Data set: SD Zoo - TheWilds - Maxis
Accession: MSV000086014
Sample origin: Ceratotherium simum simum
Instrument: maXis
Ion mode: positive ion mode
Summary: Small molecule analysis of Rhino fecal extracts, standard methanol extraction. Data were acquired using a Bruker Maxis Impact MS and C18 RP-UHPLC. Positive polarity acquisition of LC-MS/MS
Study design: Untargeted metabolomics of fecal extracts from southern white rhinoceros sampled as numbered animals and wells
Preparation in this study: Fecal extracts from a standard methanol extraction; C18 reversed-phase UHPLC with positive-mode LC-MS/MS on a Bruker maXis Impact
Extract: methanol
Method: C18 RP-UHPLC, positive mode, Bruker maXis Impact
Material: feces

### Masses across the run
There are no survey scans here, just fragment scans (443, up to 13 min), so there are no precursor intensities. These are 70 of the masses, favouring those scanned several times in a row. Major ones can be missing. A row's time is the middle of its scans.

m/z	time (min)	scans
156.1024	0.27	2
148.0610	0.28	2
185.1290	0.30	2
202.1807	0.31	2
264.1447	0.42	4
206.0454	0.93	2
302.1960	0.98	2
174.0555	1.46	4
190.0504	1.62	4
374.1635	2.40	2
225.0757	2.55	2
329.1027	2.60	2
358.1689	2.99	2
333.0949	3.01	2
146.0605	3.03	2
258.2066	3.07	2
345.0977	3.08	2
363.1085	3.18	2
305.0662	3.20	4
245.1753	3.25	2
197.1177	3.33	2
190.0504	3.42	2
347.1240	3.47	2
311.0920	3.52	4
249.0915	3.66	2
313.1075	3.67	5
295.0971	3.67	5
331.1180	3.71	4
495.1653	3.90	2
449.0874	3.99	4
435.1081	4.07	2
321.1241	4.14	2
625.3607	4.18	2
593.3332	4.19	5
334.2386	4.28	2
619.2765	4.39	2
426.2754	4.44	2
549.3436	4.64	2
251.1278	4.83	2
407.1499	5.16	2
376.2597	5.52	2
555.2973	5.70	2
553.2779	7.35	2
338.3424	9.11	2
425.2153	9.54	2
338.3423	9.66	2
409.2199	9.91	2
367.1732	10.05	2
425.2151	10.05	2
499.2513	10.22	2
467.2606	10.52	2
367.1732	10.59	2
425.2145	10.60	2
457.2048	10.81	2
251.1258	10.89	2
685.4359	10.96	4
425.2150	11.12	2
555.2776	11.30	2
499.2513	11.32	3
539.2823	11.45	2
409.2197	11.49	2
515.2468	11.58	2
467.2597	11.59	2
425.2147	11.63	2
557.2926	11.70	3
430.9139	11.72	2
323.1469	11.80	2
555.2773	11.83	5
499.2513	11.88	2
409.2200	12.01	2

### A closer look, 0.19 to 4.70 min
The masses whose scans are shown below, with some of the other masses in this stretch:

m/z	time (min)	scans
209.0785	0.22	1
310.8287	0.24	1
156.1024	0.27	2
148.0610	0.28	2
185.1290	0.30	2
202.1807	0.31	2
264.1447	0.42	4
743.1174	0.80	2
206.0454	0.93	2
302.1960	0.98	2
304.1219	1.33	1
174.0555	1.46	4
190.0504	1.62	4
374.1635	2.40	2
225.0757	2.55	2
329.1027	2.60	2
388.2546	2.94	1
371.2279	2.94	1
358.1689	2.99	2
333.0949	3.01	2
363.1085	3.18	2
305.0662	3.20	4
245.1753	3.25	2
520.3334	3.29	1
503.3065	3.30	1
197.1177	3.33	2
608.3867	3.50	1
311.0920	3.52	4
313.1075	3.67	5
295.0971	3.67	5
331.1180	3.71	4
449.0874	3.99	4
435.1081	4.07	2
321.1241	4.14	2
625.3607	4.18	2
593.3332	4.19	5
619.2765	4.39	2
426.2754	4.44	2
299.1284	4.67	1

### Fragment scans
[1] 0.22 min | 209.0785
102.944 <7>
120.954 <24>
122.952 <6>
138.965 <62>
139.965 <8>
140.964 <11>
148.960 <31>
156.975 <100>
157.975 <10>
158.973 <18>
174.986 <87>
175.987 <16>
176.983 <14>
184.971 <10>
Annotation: Reads as inorganic or metal-containing ion. Estimated probability 0.80.

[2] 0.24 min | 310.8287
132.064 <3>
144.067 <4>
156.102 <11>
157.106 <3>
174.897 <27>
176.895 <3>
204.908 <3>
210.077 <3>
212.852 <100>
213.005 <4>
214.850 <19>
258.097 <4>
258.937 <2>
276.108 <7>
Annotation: Reads as inorganic or metal-containing ion. Estimated probability 0.80.

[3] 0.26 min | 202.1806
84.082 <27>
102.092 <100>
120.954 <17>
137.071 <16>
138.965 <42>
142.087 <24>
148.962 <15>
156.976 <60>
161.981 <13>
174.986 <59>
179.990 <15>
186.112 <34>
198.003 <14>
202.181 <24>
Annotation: Tentatively 4-Hydroxy-1-(2-hydroxyethyl)-2,2,6,6-tetramethylpiperidine, CC1(C)CC(O)CC(C)(C)N1CCO (C11H23NO2, [M+H]+). Much of the strong signal is not assigned to this ion.

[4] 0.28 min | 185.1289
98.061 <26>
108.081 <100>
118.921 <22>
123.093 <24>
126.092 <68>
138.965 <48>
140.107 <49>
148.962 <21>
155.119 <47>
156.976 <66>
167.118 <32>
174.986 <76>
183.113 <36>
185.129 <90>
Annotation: Likely formula C9H16N2O2 ([M+H]+, ion C9H17N2O2+). Estimated probability 0.76.
Peak formulas, by exact mass: 185.129 = C9H17N2O2+ (precursor); 167.118 = C9H15N2O+ (loss of H2O); 155.119 = C8H15N2O+ (loss of CH2O); 140.107 = C8H14NO+ (loss of CH3NO); 126.092 = C7H12NO+ (loss of C2H5NO); 123.093 = C7H11N2+ (loss of C2H6O2); 108.081 = C7H10N+ (loss of C2H7NO2); 98.061 = C5H8NO+ (loss of C4H9NO)

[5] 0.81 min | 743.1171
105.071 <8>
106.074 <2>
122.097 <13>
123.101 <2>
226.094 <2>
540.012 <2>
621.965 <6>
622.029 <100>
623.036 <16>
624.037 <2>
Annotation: Low-mass fragments fit 122.097 C8H12N+, 105.071 C8H9+.

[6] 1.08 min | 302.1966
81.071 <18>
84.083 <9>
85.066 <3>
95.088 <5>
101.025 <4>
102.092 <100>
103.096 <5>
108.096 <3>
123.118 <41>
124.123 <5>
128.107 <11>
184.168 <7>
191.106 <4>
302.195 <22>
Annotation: Tentatively CC1(C)CC(OC(=O)CCC(=O)O)CC(C)(C)N1CCO (C15H27NO5, [M+H]+). Estimated probability 0.65.
Candidates for C15H27NO5 [M+H]+, with the chance of each: 65% CC1(C)CC(OC(=O)CCC(=O)O)CC(C)(C)N1CCO; 5% CC1(C)CC(O)CC(C)(C)N1CCOC(=O)CCC(=O)O; 4% CCON1C(C)(C)CC(OC(=O)CCC(=O)O)CC1(C)C; 3% CC(O)N1C(C)(C)CC(OC(=O)CCC(=O)O)CC1(C)C; 23% not listed
Peak formulas, by exact mass: 302.195 = C15H28NO5+ (precursor); 191.106 = C12H15O2+; 128.107 = C7H14NO+; 123.118 = C9H15+; 102.092 = C5H12NO+; 81.071 = C6H9+

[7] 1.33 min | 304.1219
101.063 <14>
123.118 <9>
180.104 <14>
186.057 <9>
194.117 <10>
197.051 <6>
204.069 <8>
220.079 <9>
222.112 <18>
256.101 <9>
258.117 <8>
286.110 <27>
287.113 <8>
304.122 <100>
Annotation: Ion formula probably C13H22NO5S+. Estimated probability 0.65.
Peak formulas, by exact mass: 304.122 = C13H22NO5S+ (precursor); 286.110 = C13H20NO4S+ (loss of H2O); 258.117 = C12H20NO3S+ (loss of CH2O2); 256.101 = C12H18NO3S+ (loss of CH4O2); 222.112 = C12H16NO3+; 220.079 = C12H14NOS+; 204.069 = C8H14NO3S+; 194.117 = C11H16NO2+; 186.057 = C11H8NO2+; 180.104 = C10H14NO2+; 123.118 = C9H15+

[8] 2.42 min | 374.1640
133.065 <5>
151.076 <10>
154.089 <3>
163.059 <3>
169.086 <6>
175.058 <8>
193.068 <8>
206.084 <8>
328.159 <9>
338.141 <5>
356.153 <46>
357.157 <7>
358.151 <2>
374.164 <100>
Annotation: Likely formula C17H27NO6S ([M+H]+, ion C17H28NO6S+). Estimated probability 0.72.
Peak formulas, by exact mass: 374.164 = C17H28NO6S+ (precursor); 356.153 = C17H26NO5S+ (loss of H2O); 338.141 = C17H24NO4S+ (loss of 2 H2O); 328.159 = C16H26NO4S+ (loss of CH2O2); 193.068 = C11H13OS+; 175.058 = C11H11S+; 169.086 = C9H13O3+; 163.059 = C10H11S+; 151.076 = C9H11O2+; 133.065 = C9H9O+

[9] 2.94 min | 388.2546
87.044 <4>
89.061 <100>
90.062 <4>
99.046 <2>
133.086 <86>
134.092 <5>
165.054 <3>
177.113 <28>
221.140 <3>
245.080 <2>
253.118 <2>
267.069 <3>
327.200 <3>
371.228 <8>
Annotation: [M+NH4]+ of C16H34O9, probably Octaethylene glycol, OCCOCCOCCOCCOCCOCCOCCOCCO. Estimated probability 0.89. Class: Organooxygen compounds.
Candidates for C16H34O9 [M+NH4]+, with the chance of each: 89% Octaethylene glycol, OCCOCCOCCOCCOCCOCCOCCOCCO; 11% not listed
Peak formulas, by exact mass: 371.228 = C16H35O9+ (loss of NH3); 177.113 = C8H17O4+; 133.086 = C6H13O3+; 89.061 = C4H9O2+

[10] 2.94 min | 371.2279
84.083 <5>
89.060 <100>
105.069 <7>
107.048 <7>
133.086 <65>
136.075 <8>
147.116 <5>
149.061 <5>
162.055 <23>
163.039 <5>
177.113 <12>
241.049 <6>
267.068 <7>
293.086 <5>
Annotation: Appears at about the same time as scan 9, and the two masses fit one molecule, C16H34O9, as [M+NH4]+ there and [M+H]+ here. [M+H]+ of C16H34O9, probably Octaethylene glycol, OCCOCCOCCOCCOCCOCCOCCOCCO. Estimated probability 0.87. Class: Organooxygen compounds.
Candidates for C16H34O9 [M+H]+, with the chance of each: 87% Octaethylene glycol, OCCOCCOCCOCCOCCOCCOCCOCCO; 13% not listed
Peak formulas, by exact mass: 177.113 = C8H17O4+; 163.039 = C9H7O3+; 149.061 = C9H9O2+; 133.086 = C6H13O3+; 105.069 = C8H9+; 89.060 = C4H9O2+

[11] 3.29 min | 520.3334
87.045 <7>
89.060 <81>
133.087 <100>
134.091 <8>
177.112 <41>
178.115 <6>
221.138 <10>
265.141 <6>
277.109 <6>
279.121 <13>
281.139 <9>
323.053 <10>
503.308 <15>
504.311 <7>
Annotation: [M+NH4]+ of C22H46O12. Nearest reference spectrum undecaethylene glycol, OCCOCCOCCOCCOCCOCCOCCOCCOCCOCCOCCO; the fit is partial, so an isomer is as likely. (Organooxygen compounds).
Peak formulas, by exact mass: 503.308 = C22H47O12+ (loss of NH3); 221.138 = C10H21O5+; 177.112 = C8H17O4+; 133.087 = C6H13O3+; 89.060 = C4H9O2+; 87.045 = C4H7O2+

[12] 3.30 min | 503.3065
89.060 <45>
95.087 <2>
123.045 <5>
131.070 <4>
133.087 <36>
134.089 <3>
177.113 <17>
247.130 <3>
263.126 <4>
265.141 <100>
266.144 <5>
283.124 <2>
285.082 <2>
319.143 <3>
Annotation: Comes out with scan 11, and the two masses fit one molecule, C22H46O12, as [M+NH4]+ there and [M+H]+ here. That would make the ion C22H47O12+.

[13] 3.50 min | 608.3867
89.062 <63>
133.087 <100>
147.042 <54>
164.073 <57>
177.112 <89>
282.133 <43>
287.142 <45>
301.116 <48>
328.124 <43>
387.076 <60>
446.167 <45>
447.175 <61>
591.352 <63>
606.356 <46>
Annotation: Ion formula probably C26H58NO14+.

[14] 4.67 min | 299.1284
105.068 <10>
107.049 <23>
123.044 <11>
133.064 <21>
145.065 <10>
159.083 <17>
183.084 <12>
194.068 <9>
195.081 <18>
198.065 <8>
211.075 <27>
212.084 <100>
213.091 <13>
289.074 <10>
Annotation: [M+H]+ of C18H18O4, probably Enterolactone, O=C1OCC(Cc2cccc(O)c2)C1Cc1cccc(O)c1. Estimated probability 0.77. Class: Furanoid lignans. A better scan would help confirm this.
Candidates for C18H18O4 [M+H]+, with the chance of each: 77% Enterolactone, O=C1OCC(Cc2cccc(O)c2)C1Cc1cccc(O)c1; 23% not listed
Peak formulas, by exact mass: 213.091 = C14H13O2+ (loss of C4H6O2); 211.075 = C14H11O2+ (loss of C4H8O2); 195.081 = C14H11O+; 159.083 = C11H11O+; 145.065 = C10H9O+; 133.064 = C9H9O+; 107.049 = C7H7O+

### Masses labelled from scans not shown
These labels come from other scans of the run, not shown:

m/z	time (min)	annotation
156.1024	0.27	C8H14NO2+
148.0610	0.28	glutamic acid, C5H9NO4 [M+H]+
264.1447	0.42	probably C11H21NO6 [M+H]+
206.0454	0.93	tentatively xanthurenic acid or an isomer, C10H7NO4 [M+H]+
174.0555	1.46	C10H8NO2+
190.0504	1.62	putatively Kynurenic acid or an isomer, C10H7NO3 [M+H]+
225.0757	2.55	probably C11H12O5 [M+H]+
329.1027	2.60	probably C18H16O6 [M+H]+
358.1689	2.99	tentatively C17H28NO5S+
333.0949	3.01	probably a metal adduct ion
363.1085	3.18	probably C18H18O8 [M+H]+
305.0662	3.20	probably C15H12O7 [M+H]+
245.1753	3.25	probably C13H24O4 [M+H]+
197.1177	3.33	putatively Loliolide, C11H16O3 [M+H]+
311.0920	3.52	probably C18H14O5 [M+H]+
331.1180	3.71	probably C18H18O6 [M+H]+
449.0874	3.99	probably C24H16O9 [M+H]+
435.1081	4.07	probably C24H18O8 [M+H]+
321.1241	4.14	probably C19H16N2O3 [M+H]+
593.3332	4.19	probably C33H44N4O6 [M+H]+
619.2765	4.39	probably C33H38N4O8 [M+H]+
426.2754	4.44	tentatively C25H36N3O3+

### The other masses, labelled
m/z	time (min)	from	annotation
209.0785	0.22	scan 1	probably an inorganic or metal-containing ion
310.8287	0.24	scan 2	probably an inorganic or metal-containing ion
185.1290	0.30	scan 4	probably C9H16N2O2 [M+H]+
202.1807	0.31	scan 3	tentatively 4-Hydroxy-1-(2-hydroxyethyl)-2,2,6,6-tetramethylpiperidine, C11H23NO2 [M+H]+ (the spectrum may be mixed), usually a lab contaminant
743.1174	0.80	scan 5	unassigned
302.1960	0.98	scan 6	tentatively CC1(C)CC(OC(=O)CCC(=O)O)CC(C)(C)N1CCO, C15H27NO5 [M+H]+, usually a lab contaminant
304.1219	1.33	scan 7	tentatively C13H22NO5S+
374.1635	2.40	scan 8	probably C17H27NO6S [M+H]+
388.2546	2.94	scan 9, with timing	probably [M+NH4]+ of the molecule that gives 371.2279 (likely Octaethylene glycol), usually a lab contaminant
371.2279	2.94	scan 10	likely Octaethylene glycol, C16H34O9 [M+H]+, usually a lab contaminant
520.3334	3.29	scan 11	tentatively undecaethylene glycol or an isomer, C22H46O12 [M+NH4]+, usually a lab contaminant
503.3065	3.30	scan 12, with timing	probably [M+H]+ of the molecule that gives 520.3334 (tentatively undecaethylene glycol or an isomer), usually a lab contaminant
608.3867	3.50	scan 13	tentatively C26H58NO14+
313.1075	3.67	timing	probably [M+H-H2O]+ of the molecule that gives 331.1180 (C18H18O6)
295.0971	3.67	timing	probably [M+H-2H2O]+ of the molecule that gives 331.1180 (C18H18O6)
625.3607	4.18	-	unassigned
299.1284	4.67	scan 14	likely Enterolactone, C18H18O4 [M+H]+

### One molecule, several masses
- At 2.94 min, 2 masses probably come from one molecule, likely Octaethylene glycol (C16H34O9), usually a lab contaminant: 371.2279 [M+H]+ and 388.2546 [M+NH4]+.
- At 3.29 min, 2 masses probably come from one molecule, tentatively undecaethylene glycol or an isomer (C22H46O12), usually a lab contaminant: 520.3334 [M+NH4]+ and 503.3065 [M+H]+.
- At 3.71 min, 3 masses probably come from one molecule, C18H18O6: 331.1180 [M+H]+, 313.1075 [M+H-H2O]+ and 295.0971 [M+H-2H2O]+.